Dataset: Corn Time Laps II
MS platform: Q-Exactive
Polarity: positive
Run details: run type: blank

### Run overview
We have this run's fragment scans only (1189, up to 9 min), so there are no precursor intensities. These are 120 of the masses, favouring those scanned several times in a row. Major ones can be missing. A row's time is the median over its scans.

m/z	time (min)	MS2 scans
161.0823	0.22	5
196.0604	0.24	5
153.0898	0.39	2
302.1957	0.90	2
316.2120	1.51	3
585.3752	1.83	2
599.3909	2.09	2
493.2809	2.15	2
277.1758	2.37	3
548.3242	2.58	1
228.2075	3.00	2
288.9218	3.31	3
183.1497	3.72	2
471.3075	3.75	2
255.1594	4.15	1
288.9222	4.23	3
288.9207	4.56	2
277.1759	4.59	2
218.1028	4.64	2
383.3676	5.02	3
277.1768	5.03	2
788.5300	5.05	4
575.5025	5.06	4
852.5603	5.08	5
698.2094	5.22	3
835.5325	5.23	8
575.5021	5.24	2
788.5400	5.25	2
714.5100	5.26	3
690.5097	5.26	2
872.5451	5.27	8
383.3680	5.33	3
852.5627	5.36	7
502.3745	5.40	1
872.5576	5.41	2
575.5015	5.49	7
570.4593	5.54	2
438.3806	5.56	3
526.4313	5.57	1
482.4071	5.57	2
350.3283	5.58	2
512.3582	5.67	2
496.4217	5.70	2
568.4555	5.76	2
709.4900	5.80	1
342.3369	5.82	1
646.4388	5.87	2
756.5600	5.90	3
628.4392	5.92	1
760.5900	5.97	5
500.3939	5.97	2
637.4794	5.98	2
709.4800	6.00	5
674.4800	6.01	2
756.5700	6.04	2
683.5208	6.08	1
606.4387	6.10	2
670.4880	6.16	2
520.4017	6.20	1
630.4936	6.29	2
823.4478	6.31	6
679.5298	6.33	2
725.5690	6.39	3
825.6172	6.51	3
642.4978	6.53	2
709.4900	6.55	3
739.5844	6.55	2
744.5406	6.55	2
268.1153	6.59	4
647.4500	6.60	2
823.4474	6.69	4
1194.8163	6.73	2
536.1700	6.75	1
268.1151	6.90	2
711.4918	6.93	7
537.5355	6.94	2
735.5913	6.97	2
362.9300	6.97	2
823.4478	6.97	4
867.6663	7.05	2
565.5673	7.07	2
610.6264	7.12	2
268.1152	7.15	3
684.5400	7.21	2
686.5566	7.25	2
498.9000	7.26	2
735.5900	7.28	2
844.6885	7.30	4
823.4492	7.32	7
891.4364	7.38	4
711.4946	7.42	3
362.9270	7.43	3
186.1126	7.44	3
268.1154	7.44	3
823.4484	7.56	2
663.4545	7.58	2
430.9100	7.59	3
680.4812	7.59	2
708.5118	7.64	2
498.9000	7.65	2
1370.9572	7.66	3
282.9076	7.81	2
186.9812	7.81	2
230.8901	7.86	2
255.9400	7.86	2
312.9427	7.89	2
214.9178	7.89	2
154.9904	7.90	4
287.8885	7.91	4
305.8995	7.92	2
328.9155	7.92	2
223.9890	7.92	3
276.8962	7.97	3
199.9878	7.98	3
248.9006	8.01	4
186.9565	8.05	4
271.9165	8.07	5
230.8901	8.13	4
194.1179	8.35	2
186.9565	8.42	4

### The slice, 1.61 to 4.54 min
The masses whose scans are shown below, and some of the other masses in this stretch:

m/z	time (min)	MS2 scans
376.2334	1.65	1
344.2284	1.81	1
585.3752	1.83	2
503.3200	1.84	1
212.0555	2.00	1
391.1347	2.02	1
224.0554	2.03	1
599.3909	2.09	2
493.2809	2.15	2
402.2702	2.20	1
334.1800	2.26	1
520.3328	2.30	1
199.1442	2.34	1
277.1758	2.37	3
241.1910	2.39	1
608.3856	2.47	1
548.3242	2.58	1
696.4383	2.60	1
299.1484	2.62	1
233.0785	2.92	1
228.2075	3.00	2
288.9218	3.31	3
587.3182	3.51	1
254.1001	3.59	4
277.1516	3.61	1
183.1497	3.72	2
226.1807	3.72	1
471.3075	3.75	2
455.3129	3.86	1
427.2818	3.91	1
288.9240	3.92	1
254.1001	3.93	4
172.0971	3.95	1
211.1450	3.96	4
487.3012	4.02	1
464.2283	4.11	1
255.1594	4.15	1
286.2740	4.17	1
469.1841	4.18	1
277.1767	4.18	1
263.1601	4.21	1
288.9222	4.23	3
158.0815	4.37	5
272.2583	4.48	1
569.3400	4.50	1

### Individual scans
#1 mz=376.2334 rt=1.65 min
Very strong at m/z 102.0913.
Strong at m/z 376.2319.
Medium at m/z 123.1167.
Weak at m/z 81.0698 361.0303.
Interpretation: Ion formula probably C18H34NO7+. Confidence 0.58.
Peak assignments: 376.2319 C18H34NO7+ precursor | 123.1167 C9H15+ | 102.0913 C5H12NO+ | 81.0698 C6H9+

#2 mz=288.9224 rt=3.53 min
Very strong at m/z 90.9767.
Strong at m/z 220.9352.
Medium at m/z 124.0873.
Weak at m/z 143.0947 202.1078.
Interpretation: Likely inorganic or metal-containing ion. Confidence 0.80.

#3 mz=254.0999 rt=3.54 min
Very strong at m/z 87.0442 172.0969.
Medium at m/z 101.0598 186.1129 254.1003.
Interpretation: [M+Na]+ of C10H17NO5; best candidate, uncertain: 2-[acetyl(2-acetyloxyethyl)amino]ethyl acetate, CC(=O)OCCN(CCOC(C)=O)C(C)=O. Confidence 0.65. Class: Carboxylic acids and derivatives.
Peak assignments: 254.1003 C10H17NNaO5+ precursor | 186.1129 C9H16NO3+ | 172.0969 C8H14NO3+ | 101.0598 C5H9O2+ | 87.0442 C4H7O2+
Chance of each structure for C10H17NO5 [M+Na]+: 2-[acetyl(2-acetyloxyethyl)amino]ethyl acetate, CC(=O)OCCN(CCOC(C)=O)C(C)=O 0.65 | something else 0.35

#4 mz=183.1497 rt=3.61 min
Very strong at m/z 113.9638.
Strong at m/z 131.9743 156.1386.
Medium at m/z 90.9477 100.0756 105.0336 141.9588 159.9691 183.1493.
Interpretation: Composition C10H19N2O+; not identified further. A better scan would help confirm this. Much of the strong signal is not assigned to this ion.

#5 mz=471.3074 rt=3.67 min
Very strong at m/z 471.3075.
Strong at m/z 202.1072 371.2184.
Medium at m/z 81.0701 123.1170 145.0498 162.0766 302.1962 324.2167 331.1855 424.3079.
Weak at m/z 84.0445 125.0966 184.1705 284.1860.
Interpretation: Ion formula probably C24H43N2O7+. Confidence 0.78.
Peak assignments: 471.3075 C24H43N2O7+ precursor | 371.2184 C18H31N2O6+ | 331.1855 C15H27N2O6+ | 324.2167 C18H30NO4+ | 302.1962 C15H28NO5+ | 284.1860 C15H26NO4+ | 202.1072 C9H16NO4+ | 184.1705 C11H22NO+ | 162.0766 C6H12NO4+ | 145.0498 C6H9O4+ | 125.0966 C8H13O+ | 123.1170 C9H15+ | 84.0445 C4H6NO+ | 81.0701 C6H9+

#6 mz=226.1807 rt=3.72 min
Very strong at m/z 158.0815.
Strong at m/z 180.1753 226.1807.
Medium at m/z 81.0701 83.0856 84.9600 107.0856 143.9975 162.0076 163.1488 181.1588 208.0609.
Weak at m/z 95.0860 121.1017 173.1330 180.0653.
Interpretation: Composition C13H24NO2+; not identified further. A better scan would help confirm this. Much of the strong signal is not assigned to this ion.

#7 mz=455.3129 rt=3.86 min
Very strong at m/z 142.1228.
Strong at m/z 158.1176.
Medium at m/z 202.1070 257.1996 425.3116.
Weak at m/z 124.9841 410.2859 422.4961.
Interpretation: Candidate ion formulas, none certain: C24H43N2O6+, score 0.11. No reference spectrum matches.

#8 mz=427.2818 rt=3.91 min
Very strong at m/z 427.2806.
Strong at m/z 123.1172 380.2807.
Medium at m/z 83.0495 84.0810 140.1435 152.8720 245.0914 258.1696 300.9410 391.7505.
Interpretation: Ion formula probably C22H39N2O6+. Confidence 0.68.
Peak assignments: 427.2806 C22H39N2O6+ precursor | 258.1696 C13H24NO4+ | 140.1435 C9H18N+ | 123.1172 C9H15+ | 84.0810 C5H10N+ | 83.0495 C5H7O+

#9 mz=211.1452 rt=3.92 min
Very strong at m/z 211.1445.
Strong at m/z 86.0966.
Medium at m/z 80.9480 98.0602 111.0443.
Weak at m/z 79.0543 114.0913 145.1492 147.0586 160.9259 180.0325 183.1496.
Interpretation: [M+H]+ of C11H18N2O2; a weak lead is Cyclo(proline-leucine), CC(C)CC1NC(=O)C2CCCN2C1=O or something close to it. Confidence 0.52. Class: Carboxylic acids and derivatives.
Peak assignments: 211.1445 C11H19N2O2+ precursor | 183.1496 C10H19N2O+ | 114.0913 C6H12NO+ | 111.0443 C6H7O2+ | 98.0602 C5H8NO+ | 86.0966 C5H12N+ | 79.0543 C6H7+
Chance of each structure for C11H18N2O2 [M+H]+: Cyclo(proline-leucine), CC(C)CC1NC(=O)C2CCCN2C1=O 0.43 | something else 0.57

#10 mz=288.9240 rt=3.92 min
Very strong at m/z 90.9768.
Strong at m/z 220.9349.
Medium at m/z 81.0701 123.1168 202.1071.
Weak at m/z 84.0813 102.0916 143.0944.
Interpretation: Likely inorganic or metal-containing ion. A better scan would help confirm this. Confidence 0.71.

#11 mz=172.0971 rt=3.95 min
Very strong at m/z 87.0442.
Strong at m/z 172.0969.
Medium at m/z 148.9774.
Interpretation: Composition C8H14NO3+; not identified further. A better scan would help confirm this. Confidence 0.97.
Peak assignments: 172.0969 C8H14NO3+ precursor | 87.0442 C4H7O2+

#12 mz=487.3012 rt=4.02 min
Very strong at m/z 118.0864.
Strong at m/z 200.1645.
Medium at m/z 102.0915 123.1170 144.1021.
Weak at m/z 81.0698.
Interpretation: By mass alone: 123.1170 C9H15+, 118.0864 C5H12NO2+. Candidate ion formulas, none certain: C24H43N2O8+, score 0.24. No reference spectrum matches.

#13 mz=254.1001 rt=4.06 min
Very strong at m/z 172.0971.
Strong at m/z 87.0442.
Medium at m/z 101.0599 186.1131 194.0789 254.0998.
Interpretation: [M+Na]+ of C10H17NO5; best candidate, uncertain: 2-[acetyl(2-acetyloxyethyl)amino]ethyl acetate, CC(=O)OCCN(CCOC(C)=O)C(C)=O. Confidence 0.65. Class: Carboxylic acids and derivatives.
Peak assignments: 254.0998 C10H17NNaO5+ precursor | 194.0789 C8H13NNaO3+ | 186.1131 C9H16NO3+ | 172.0971 C8H14NO3+ | 101.0599 C5H9O2+ | 87.0442 C4H7O2+
Chance of each structure for C10H17NO5 [M+Na]+: 2-[acetyl(2-acetyloxyethyl)amino]ethyl acetate, CC(=O)OCCN(CCOC(C)=O)C(C)=O 0.65 | something else 0.35

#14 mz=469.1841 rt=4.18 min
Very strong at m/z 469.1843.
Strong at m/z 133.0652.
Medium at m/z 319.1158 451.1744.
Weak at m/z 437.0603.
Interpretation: Composition C24H30NaO8+; not identified further. A better scan would help confirm this. Confidence 0.95.
Peak assignments: 469.1843 C24H30NaO8+ precursor | 451.1744 C24H28NaO7+ | 319.1158 C15H20NaO6+ | 133.0652 C9H9O+

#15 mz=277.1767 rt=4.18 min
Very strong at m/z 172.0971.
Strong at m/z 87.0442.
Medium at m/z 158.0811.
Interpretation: Ion formula probably C12H25N2O5+. Confidence 0.90.
Peak assignments: 172.0971 C8H14NO3+ | 158.0811 C7H12NO3+ | 87.0442 C4H7O2+

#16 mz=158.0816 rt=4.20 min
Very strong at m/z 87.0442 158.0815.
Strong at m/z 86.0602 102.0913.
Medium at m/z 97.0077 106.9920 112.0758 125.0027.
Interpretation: Ion formula probably C7H12NO3+. Confidence 0.76.
Peak assignments: 158.0815 C7H12NO3+ precursor | 112.0758 C6H10NO+ | 102.0913 C5H12NO+ | 87.0442 C4H7O2+ | 86.0602 C4H8NO+

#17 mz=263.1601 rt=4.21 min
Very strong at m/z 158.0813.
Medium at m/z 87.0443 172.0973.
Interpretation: Ion formula probably C11H23N2O5+. Confidence 0.80.
Peak assignments: 172.0973 C8H14NO3+ | 158.0813 C7H12NO3+ | 87.0443 C4H7O2+
Chance of each structure: NCCOCCOCCNC(=O)CCCC(=O)O as [M+H]+ 0.06 | 2-(butanoylamino)-5-ethoxy-5-oxopentanoic acid, CCCC(=O)NC(CCC(=O)OCC)C(=O)O as [M+NH4]+ 0.06 | something else 0.88

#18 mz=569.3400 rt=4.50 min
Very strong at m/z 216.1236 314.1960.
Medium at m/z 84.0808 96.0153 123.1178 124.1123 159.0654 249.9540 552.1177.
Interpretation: By mass alone: 124.1123 C8H14N+, 123.1178 C9H15+, 84.0808 C5H10N+. No confident formula. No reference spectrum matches.

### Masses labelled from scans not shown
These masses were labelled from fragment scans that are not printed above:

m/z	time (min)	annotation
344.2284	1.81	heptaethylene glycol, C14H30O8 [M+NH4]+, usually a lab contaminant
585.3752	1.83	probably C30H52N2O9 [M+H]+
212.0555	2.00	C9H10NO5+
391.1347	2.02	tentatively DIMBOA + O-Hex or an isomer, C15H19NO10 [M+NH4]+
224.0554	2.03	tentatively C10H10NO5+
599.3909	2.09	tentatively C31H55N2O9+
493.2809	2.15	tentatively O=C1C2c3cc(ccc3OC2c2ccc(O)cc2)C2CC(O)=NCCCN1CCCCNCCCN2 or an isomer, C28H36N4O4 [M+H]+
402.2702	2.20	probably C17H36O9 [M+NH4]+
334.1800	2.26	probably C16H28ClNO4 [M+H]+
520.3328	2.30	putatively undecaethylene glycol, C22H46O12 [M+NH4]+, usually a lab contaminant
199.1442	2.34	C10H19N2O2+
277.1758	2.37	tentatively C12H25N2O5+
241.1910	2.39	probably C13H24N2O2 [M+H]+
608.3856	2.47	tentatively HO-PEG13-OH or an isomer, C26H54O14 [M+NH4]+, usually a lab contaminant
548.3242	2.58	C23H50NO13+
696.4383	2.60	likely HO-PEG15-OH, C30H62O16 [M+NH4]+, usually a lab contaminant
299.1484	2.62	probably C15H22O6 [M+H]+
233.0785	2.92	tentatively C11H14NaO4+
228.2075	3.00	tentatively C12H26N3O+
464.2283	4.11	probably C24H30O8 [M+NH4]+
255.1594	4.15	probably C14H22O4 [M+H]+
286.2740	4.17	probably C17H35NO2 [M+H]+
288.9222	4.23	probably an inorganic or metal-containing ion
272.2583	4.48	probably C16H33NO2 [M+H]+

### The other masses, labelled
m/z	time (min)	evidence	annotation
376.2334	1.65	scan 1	tentatively C18H34NO7+
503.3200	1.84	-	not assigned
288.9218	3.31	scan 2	probably an inorganic or metal-containing ion
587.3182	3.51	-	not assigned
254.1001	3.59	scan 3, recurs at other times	tentatively 2-[acetyl(2-acetyloxyethyl)amino]ethyl acetate, C10H17NO5 [M+Na]+, usually a lab contaminant (perhaps background, or a peak's tail)
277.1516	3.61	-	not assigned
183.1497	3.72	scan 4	probably C10H19N2O+ (the spectrum may be mixed)
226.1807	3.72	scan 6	probably C13H24NO2+ (the spectrum may be mixed)
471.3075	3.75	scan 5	tentatively C24H43N2O7+
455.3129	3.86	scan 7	not assigned
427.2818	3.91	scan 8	tentatively C22H39N2O6+
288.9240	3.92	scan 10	probably an inorganic or metal-containing ion
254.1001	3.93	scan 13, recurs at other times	tentatively 2-[acetyl(2-acetyloxyethyl)amino]ethyl acetate, C10H17NO5 [M+Na]+, usually a lab contaminant (perhaps background, or a peak's tail)
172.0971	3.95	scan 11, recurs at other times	probably C8H14NO3+ (perhaps background, or a peak's tail)
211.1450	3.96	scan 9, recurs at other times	tentatively Cyclo(proline-leucine) or an isomer, C11H18N2O2 [M+H]+ (perhaps background, or a peak's tail)
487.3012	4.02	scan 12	not assigned
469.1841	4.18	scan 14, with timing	probably [M+Na]+ of the molecule that gives 464.2283 (C24H30O8)
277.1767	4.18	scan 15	tentatively C12H25N2O5+
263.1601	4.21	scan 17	tentatively C11H23N2O5+
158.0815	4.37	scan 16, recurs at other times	tentatively C7H12NO3+ (perhaps background, or a peak's tail)
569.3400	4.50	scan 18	not assigned

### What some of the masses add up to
- At 4.11 min, 2 masses probably come from one molecule, C24H30O8: 464.2283 [M+NH4]+ and 469.1841 [M+Na]+.